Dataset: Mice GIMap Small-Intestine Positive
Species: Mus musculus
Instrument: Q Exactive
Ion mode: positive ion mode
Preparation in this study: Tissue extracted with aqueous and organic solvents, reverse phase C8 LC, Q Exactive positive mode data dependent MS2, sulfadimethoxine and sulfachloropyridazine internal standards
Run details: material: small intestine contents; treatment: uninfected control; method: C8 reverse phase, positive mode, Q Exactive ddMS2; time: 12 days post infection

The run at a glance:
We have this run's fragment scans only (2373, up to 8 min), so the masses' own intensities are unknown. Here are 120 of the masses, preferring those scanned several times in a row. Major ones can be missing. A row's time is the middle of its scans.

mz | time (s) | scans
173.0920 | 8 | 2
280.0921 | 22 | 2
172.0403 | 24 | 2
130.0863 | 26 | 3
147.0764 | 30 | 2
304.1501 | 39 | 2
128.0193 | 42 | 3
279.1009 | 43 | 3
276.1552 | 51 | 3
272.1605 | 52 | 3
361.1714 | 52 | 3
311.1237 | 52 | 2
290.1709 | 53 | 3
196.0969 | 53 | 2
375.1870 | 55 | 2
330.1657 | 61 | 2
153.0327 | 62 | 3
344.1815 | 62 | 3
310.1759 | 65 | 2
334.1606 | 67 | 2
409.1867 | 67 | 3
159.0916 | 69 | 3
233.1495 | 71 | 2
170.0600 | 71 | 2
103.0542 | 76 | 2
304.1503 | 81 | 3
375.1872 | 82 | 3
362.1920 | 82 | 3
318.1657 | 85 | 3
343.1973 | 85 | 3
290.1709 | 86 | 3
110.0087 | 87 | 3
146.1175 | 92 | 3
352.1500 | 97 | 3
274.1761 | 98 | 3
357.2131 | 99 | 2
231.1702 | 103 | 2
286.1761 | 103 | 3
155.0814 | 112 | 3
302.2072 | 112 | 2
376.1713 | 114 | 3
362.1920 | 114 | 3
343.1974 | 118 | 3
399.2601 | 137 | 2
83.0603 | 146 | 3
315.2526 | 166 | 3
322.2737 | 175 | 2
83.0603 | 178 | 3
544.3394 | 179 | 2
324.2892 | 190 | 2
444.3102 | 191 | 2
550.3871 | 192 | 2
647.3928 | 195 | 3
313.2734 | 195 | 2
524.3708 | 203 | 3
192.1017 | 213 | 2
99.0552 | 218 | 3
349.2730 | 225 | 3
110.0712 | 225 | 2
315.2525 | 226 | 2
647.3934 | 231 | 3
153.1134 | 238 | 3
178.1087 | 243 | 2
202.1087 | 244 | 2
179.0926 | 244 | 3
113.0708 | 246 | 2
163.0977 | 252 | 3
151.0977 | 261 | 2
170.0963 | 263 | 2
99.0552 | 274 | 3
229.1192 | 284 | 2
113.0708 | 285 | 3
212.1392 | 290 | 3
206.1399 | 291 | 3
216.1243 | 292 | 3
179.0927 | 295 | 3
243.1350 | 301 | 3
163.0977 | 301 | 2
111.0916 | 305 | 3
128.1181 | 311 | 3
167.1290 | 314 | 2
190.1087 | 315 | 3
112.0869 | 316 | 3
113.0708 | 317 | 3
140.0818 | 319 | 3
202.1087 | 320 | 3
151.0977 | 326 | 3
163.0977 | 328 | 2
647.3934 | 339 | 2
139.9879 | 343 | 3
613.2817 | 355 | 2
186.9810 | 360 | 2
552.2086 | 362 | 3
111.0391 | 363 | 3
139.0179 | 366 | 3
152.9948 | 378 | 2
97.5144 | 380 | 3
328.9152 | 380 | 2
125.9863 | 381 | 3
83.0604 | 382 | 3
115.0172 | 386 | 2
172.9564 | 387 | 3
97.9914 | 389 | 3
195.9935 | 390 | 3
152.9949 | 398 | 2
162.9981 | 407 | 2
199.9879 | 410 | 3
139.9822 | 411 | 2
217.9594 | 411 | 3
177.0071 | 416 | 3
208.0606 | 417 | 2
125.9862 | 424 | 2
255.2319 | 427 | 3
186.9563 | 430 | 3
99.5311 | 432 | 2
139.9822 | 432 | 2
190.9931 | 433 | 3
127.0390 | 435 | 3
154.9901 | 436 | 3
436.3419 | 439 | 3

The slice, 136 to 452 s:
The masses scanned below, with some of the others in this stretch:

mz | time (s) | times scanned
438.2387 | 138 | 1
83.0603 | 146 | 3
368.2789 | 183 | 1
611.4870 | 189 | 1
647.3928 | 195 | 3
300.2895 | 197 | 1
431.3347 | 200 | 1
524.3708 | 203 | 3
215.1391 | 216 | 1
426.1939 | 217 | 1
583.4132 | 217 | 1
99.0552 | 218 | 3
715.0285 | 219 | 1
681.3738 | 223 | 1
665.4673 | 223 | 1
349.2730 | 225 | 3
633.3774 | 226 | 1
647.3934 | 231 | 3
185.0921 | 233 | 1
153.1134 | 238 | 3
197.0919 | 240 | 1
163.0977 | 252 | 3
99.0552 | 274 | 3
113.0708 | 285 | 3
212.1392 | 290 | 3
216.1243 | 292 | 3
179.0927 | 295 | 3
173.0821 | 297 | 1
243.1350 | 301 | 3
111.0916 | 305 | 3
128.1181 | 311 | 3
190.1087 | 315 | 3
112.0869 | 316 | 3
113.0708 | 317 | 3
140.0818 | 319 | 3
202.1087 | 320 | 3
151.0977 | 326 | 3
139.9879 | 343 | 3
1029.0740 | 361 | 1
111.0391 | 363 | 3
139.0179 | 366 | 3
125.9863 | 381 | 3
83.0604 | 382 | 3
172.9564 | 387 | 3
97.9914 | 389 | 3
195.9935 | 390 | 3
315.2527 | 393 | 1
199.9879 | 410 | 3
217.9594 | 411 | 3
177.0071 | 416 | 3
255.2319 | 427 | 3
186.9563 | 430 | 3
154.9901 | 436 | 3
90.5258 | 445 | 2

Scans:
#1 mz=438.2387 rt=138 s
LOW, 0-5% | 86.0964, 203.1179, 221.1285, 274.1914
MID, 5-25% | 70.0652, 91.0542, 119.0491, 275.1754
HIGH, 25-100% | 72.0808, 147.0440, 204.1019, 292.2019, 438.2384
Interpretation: C25H31N3O4, [M+H]+: Dicoumaroyl Spermidine or an isomer (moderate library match). O=C(C=Cc1ccc(O)cc1)NCCCCNCCCNC(=O)C=Cc1ccc(O)cc1. Compound class: Benzene and substituted derivatives.
Fragment ions: 72.0808 C4H10N+ | 119.0491 C8H7O+ | 147.0440 C9H7O2+ | 203.1179 C12H15N2O+ | 204.1019 C12H14NO2+ | 221.1285 C12H17N2O2+ | 274.1914 C16H24N3O+ | 275.1754 C16H23N2O2+ | 292.2019 C16H26N3O2+ | 438.2384 C25H32N3O4+ (precursor)

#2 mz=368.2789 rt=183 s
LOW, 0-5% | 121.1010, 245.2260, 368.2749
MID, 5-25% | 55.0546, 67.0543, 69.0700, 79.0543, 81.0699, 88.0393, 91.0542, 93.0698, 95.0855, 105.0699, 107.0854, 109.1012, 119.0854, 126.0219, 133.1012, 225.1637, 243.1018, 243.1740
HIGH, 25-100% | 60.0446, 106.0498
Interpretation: Composition C21H38NO4+; not identified further. (p = 1.00). Likely class: Carboxylic acids and derivatives.
Fragment ions: 55.0546 C4H7+ | 60.0446 C2H6NO+ | 67.0543 C5H7+ | 69.0700 C5H9+ | 79.0543 C6H7+ | 81.0699 C6H9+ | 88.0393 C3H6NO2+ | 91.0542 C7H7+ | 93.0698 C7H9+ | 95.0855 C7H11+ | 105.0699 C8H9+ | 106.0498 C3H8NO3+ | 107.0854 C8H11+ | 109.1012 C8H13+ | 119.0854 C9H11+ | 121.1010 C9H13+ | 133.1012 C10H13+ | 245.2260 C18H29+

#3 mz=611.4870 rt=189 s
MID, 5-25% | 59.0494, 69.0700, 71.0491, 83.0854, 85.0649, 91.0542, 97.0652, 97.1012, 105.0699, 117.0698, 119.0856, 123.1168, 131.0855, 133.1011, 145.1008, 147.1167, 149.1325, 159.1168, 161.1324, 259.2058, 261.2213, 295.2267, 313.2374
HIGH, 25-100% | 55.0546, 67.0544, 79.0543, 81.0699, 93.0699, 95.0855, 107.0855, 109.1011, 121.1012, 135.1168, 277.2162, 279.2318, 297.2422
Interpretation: Ion formula probably C36H67O7+. (p = 0.77).
Candidates for C36H68O8 [M+H-H2O]+, with the chance of each: CCCCCC=CCC(O)C(O)CCCCCCCC(=O)OC(CCCCCCCC(=O)O)C(O)CCCCCCCCO (in silico): 0.07 | CCCCCC=CCC(O)C(O)CCCCCCCC(=O)OC(CCCCCCCC(=O)O)C(O)CC(O)CCCCCC (in silico): 0.06 | none of these: 0.87
Fragment ions: 55.0546 C4H7+ | 59.0494 C3H7O+ | 67.0544 C5H7+ | 69.0700 C5H9+ | 71.0491 C4H7O+ | 79.0543 C6H7+ | 81.0699 C6H9+ | 83.0854 C6H11+ | 85.0649 C5H9O+ | 91.0542 C7H7+ | 93.0699 C7H9+ | 95.0855 C7H11+ | 97.0652 C6H9O+ | 97.1012 C7H13+ | 105.0699 C8H9+ | 107.0855 C8H11+ | 109.1011 C8H13+ | 117.0698 C9H9+ | 119.0856 C9H11+ | 121.1012 C9H13+ | 123.1168 C9H15+ | 131.0855 C10H11+ | 133.1011 C10H13+ | 135.1168 C10H15+ | 145.1008 C11H13+ | 147.1167 C11H15+ | 149.1325 C11H17+ | 159.1168 C12H15+ | 161.1324 C12H17+ | 259.2058 C18H27O+ | 261.2213 C18H29O+ | 277.2162 C18H29O2+ | 279.2318 C18H31O2+ | 295.2267 C18H31O3+ | 297.2422 C18H33O3+ | 313.2374 C18H33O4+

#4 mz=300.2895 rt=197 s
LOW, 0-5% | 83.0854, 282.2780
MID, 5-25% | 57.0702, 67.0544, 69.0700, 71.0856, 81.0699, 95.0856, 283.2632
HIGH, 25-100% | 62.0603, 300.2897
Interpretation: Neutral formula C18H37NO2 ([M+H]+); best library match Palmitoylethanolamide, SMILES CCCCCCCCCCCCCCCC(=O)NCCO. Lipid shorthand: NAE 16:0. Branching and double-bond position are not determined by this spectrum. Compound class: Carboximidic acids and derivatives.
Fragment ions: 57.0702 C4H9+ | 62.0603 C2H8NO+ | 67.0544 C5H7+ | 69.0700 C5H9+ | 71.0856 C5H11+ | 81.0699 C6H9+ | 83.0854 C6H11+ | 95.0856 C7H11+ | 283.2632 C18H35O2+ (loss of NH3) | 300.2897 C18H38NO2+ (precursor)

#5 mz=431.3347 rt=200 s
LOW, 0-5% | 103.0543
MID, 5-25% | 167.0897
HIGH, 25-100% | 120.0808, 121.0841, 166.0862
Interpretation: Ion formula probably C27H44NO3+. What was isolated is the M+1 isotope of that ion. (p = 0.71)

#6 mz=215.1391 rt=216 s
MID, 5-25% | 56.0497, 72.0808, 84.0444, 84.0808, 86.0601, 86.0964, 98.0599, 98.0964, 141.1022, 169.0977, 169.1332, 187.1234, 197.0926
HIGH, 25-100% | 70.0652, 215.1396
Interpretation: Likely H-Pro-Val-OH, CC(C)C(NC(=O)C1CCCN1)C(=O)O or a close isomer (C10H18N2O3, [M+H]+). (p = 0.71). Likely class: Carboxylic acids and derivatives.
Fragment ions: 56.0497 C3H6N+ | 70.0652 C4H8N+ | 72.0808 C4H10N+ | 84.0444 C4H6NO+ | 84.0808 C5H10N+ | 86.0601 C4H8NO+ | 86.0964 C5H12N+ | 98.0599 C5H8NO+ | 98.0964 C6H12N+ | 141.1022 C7H13N2O+ (loss of C3H6O2) | 169.0977 C8H13N2O2+ (loss of C2H6O) | 169.1332 C9H17N2O+ (loss of CH2O2) | 215.1396 C10H19N2O3+ (precursor)

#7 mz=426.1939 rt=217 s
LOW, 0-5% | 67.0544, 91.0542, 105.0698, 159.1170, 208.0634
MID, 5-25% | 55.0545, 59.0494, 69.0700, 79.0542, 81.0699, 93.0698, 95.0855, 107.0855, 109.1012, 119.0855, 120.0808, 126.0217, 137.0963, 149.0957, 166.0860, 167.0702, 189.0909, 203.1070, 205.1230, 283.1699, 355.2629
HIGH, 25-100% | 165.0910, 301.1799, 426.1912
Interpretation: Ion formula probably C21H32NO6S+. (p = 0.72).
Fragment ions: 55.0545 C4H7+ | 59.0494 C3H7O+ | 67.0544 C5H7+ | 69.0700 C5H9+ | 79.0542 C6H7+ | 81.0699 C6H9+ | 91.0542 C7H7+ | 93.0698 C7H9+ | 95.0855 C7H11+ | 105.0698 C8H9+ | 107.0855 C8H11+ | 109.1012 C8H13+ | 119.0855 C9H11+ | 120.0808 C8H10N+ | 126.0217 C2H8NO3S+ | 137.0963 C9H13O+ | 149.0957 C10H13O+ | 159.1170 C12H15+ | 165.0910 C10H13O2+ | 166.0860 C9H12NO2+ | 167.0702 C9H11O3+ | 189.0909 C12H13O2+ | 203.1070 C13H15O2+ | 205.1230 C13H17O2+ | 208.0634 C7H14NO4S+ | 283.1699 C19H23O2+ | 301.1799 C19H25O3+ | 426.1912 C21H32NO6S+ (precursor)

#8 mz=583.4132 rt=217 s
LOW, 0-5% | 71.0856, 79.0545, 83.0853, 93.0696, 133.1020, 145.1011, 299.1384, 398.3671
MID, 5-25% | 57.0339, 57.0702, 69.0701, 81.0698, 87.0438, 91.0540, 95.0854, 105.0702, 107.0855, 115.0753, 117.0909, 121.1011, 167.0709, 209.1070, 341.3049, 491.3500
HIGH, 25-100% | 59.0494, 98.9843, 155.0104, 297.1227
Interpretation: Low-mass fragments fit 121.1011 C9H13+, 117.0909 C6H13O2+, 115.0753 C6H11O2+, 107.0855 C8H11+, 105.0702 C8H9+, 95.0854 C7H11+, 91.0540 C7H7+, 87.0438 C4H7O2+, 81.0698 C6H9+, 69.0701 C5H9+, 59.0494 C3H7O+, 57.0702 C4H9+, 57.0339 C3H5O+.

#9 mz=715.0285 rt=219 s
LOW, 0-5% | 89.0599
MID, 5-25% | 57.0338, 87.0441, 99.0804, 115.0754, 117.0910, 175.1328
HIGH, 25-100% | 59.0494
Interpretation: Low-mass fragments fit 117.0910 C6H13O2+, 115.0754 C6H11O2+, 99.0804 C6H11O+, 87.0441 C4H7O2+, 59.0494 C3H7O+, 57.0338 C3H5O+.

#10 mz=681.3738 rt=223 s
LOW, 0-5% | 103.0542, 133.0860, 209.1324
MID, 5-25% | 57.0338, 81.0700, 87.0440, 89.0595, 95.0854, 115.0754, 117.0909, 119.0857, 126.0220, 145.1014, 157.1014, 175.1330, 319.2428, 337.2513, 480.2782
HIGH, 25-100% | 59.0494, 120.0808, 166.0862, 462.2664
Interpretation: Ranked ion formulas (unconfirmed): C30H57N4O11S+, score 0.16. Low-mass fragments fit 157.1014 C12H13+, 145.1014 C11H13+, 120.0808 C8H10N+, 119.0857 C9H11+, 117.0909 C6H13O2+, 115.0754 C6H11O2+, 95.0854 C7H11+, 89.0595 C4H9O2+, 87.0440 C4H7O2+, 81.0700 C6H9+, 59.0494 C3H7O+, 57.0338 C3H5O+.

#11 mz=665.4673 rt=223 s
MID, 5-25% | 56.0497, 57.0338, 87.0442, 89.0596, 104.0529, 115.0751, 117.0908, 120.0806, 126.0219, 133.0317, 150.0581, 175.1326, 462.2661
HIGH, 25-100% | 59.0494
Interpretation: Low-mass fragments fit 120.0806 C8H10N+, 117.0908 C6H13O2+, 115.0751 C6H11O2+, 89.0596 C4H9O2+, 87.0442 C4H7O2+, 59.0494 C3H7O+, 57.0338 C3H5O+, 56.0497 C3H6N+.

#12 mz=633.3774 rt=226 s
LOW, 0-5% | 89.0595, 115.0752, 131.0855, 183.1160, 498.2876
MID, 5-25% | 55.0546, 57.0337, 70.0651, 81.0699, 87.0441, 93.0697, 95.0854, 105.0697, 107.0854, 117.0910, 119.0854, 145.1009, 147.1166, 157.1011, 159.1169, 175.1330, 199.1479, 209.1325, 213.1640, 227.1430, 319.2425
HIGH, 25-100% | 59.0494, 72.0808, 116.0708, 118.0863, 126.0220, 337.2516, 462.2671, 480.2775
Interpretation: Ion formula probably C31H57N2O9S+. (p = 0.62).
Fragment ions: 55.0546 C4H7+ | 57.0337 C3H5O+ | 59.0494 C3H7O+ | 70.0651 C4H8N+ | 72.0808 C4H10N+ | 81.0699 C6H9+ | 87.0441 C4H7O2+ | 93.0697 C7H9+ | 95.0854 C7H11+ | 105.0697 C8H9+ | 107.0854 C8H11+ | 115.0752 C6H11O2+ | 116.0708 C5H10NO2+ | 117.0910 C6H13O2+ | 118.0863 C5H12NO2+ | 119.0854 C9H11+ | 126.0220 C2H8NO3S+ | 131.0855 C10H11+ | 145.1009 C11H13+ | 147.1166 C11H15+ | 157.1011 C12H13+ | 159.1169 C12H15+ | 175.1330 C9H19O3+ | 183.1160 C14H15+ | 199.1479 C15H19+ | 213.1640 C16H21+ | 227.1430 C16H19O+ | 319.2425 C24H31+ | 498.2876 C26H44NO6S+

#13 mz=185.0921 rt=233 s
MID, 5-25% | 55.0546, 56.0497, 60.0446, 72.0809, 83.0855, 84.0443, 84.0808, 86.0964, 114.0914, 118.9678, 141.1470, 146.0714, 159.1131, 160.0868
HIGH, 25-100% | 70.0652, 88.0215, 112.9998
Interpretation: Ion formula probably C8H13N2O3+. (p = 0.54).
Fragment ions: 55.0546 C4H7+ | 56.0497 C3H6N+ | 60.0446 C2H6NO+ | 70.0652 C4H8N+ | 72.0809 C4H10N+ | 83.0855 C6H11+ | 84.0443 C4H6NO+ | 84.0808 C5H10N+ | 86.0964 C5H12N+ (loss of C3HNO3) | 114.0914 C6H12NO+ (loss of C2HNO2)

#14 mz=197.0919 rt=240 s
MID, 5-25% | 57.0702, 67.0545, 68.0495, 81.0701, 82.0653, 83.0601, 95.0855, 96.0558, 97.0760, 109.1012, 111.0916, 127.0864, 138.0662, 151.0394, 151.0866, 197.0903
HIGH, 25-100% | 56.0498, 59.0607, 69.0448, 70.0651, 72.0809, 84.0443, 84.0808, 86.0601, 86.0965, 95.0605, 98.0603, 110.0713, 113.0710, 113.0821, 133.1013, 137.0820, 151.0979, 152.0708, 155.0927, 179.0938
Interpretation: Ion formula probably C9H13N2O3+. Another ion of the same compound would help confirm this. (p = 0.55).
Fragment ions: 56.0498 C3H6N+ | 57.0702 C4H9+ | 59.0607 C2H7N2+ | 67.0545 C5H7+ | 68.0495 C4H6N+ | 69.0448 C3H5N2+ | 70.0651 C4H8N+ | 72.0809 C4H10N+ | 81.0701 C6H9+ | 82.0653 C5H8N+ | 83.0601 C4H7N2+ | 84.0443 C4H6NO+ | 84.0808 C5H10N+ | 86.0601 C4H8NO+ | 95.0605 C5H7N2+ | 95.0855 C7H11+ | 97.0760 C5H9N2+ | 98.0603 C5H8NO+ (loss of C4H5NO2) | 109.1012 C8H13+ (loss of CN2O3) | 111.0916 C6H11N2+ (loss of C3H2O3) | 113.0710 C5H9N2O+ (loss of C4H4O2) | 127.0864 C6H11N2O+ (loss of C3H2O2) | 151.0394 C8H7O3+ (loss of CH6N2) | 151.0866 C8H11N2O+ (loss of CH2O2) | 152.0708 C8H10NO2+ (loss of CH3NO) | 197.0903 C9H13N2O3+ (precursor)

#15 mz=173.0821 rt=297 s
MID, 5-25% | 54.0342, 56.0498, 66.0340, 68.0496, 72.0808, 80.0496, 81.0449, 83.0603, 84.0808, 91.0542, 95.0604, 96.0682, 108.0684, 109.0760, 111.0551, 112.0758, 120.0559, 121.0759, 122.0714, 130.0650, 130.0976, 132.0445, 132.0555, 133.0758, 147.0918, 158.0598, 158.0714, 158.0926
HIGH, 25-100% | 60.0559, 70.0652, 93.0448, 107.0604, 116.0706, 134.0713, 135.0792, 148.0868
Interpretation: Ion formula probably C9H9N4+. Another ion of the same compound would help confirm this.

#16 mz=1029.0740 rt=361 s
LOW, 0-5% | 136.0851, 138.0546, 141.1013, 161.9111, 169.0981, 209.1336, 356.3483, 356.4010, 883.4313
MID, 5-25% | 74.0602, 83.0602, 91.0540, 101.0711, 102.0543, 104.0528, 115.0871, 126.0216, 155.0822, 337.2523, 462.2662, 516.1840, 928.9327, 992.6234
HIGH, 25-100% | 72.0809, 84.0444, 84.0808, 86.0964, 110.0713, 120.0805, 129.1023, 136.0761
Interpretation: Low-mass fragments fit 136.0761 C8H10NO+, 129.1023 C6H13N2O+, 120.0805 C8H10N+, 115.0871 C5H11N2O+, 110.0713 C5H8N3+, 101.0711 C4H9N2O+, 91.0540 C7H7+, 86.0964 C5H12N+, 84.0808 C5H10N+, 84.0444 C4H6NO+, 83.0602 C4H7N2+, 74.0602 C3H8NO+, 72.0809 C4H10N+.

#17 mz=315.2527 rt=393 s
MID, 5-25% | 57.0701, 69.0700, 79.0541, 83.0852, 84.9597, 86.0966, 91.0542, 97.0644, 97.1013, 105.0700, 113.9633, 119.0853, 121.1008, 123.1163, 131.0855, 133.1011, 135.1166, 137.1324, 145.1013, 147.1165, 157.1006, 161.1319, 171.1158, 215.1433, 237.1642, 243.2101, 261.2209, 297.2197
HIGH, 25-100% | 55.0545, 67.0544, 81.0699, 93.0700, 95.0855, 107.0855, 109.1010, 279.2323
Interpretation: Neutral losses: 2 H2O to 279.2323, 3 H2O to 261.2209. Low-mass fragments fit 137.1324 C10H17+, 123.1163 C9H15+, 109.1010 C8H13+, 107.0855 C8H11+, 105.0700 C8H9+, 97.1013 C7H13+, 97.0644 C6H9O+, 95.0855 C7H11+, 93.0700 C7H9+, 91.0542 C7H7+, 86.0966 C5H12N+, 83.0852 C6H11+, 81.0699 C6H9+, 79.0541 C6H7+, 69.0700 C5H9+, 67.0544 C5H7+, 57.0701 C4H9+, 55.0545 C4H7+.

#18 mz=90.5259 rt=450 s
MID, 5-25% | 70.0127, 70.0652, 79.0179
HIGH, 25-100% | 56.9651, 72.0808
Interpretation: Unassigned.

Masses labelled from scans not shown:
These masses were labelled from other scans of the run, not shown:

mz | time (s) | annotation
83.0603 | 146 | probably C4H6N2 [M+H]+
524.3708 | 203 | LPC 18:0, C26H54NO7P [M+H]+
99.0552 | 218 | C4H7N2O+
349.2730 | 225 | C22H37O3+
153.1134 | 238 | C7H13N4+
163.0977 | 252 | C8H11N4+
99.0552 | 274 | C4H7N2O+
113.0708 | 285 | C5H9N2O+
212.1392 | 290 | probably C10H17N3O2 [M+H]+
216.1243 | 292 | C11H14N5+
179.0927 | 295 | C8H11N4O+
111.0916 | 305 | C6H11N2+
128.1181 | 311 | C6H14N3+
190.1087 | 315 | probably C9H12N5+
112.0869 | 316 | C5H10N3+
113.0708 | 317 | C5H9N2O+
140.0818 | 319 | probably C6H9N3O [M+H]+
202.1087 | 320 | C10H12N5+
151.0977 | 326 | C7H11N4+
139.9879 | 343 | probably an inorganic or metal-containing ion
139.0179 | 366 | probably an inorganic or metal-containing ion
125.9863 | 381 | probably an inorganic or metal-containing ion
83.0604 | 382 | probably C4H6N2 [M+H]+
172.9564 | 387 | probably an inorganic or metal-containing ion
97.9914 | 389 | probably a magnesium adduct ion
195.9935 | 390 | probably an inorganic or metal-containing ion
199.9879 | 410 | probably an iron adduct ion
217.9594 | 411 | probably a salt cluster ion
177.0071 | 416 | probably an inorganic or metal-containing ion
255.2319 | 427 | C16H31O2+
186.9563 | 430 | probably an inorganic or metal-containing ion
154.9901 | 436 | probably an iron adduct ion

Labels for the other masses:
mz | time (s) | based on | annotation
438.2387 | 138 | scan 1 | tentatively Dicoumaroyl Spermidine or an isomer, C25H31N3O4 [M+H]+
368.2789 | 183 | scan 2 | C21H38NO4+
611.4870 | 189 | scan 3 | tentatively C36H67O7+
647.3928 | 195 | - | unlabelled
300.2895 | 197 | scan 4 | putatively Palmitoylethanolamide or an isomer, C18H37NO2 [M+H]+
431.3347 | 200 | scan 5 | perhaps an isotope peak of C27H44NO3+
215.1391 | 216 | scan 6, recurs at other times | likely H-Pro-Val-OH or an isomer, C10H18N2O3 [M+H]+ (perhaps background, or a peak's tail)
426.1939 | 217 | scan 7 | tentatively C21H32NO6S+
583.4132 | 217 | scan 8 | unlabelled
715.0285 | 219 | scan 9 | unlabelled
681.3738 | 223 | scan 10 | unlabelled
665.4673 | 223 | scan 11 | unlabelled
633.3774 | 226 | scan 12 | tentatively C31H57N2O9S+
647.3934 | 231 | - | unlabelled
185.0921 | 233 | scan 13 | tentatively C8H13N2O3+
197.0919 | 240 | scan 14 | tentatively C9H13N2O3+
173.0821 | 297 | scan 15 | tentatively C9H9N4+
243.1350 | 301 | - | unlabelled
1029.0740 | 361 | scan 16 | unlabelled
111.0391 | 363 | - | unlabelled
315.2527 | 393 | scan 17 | unlabelled
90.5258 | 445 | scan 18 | unlabelled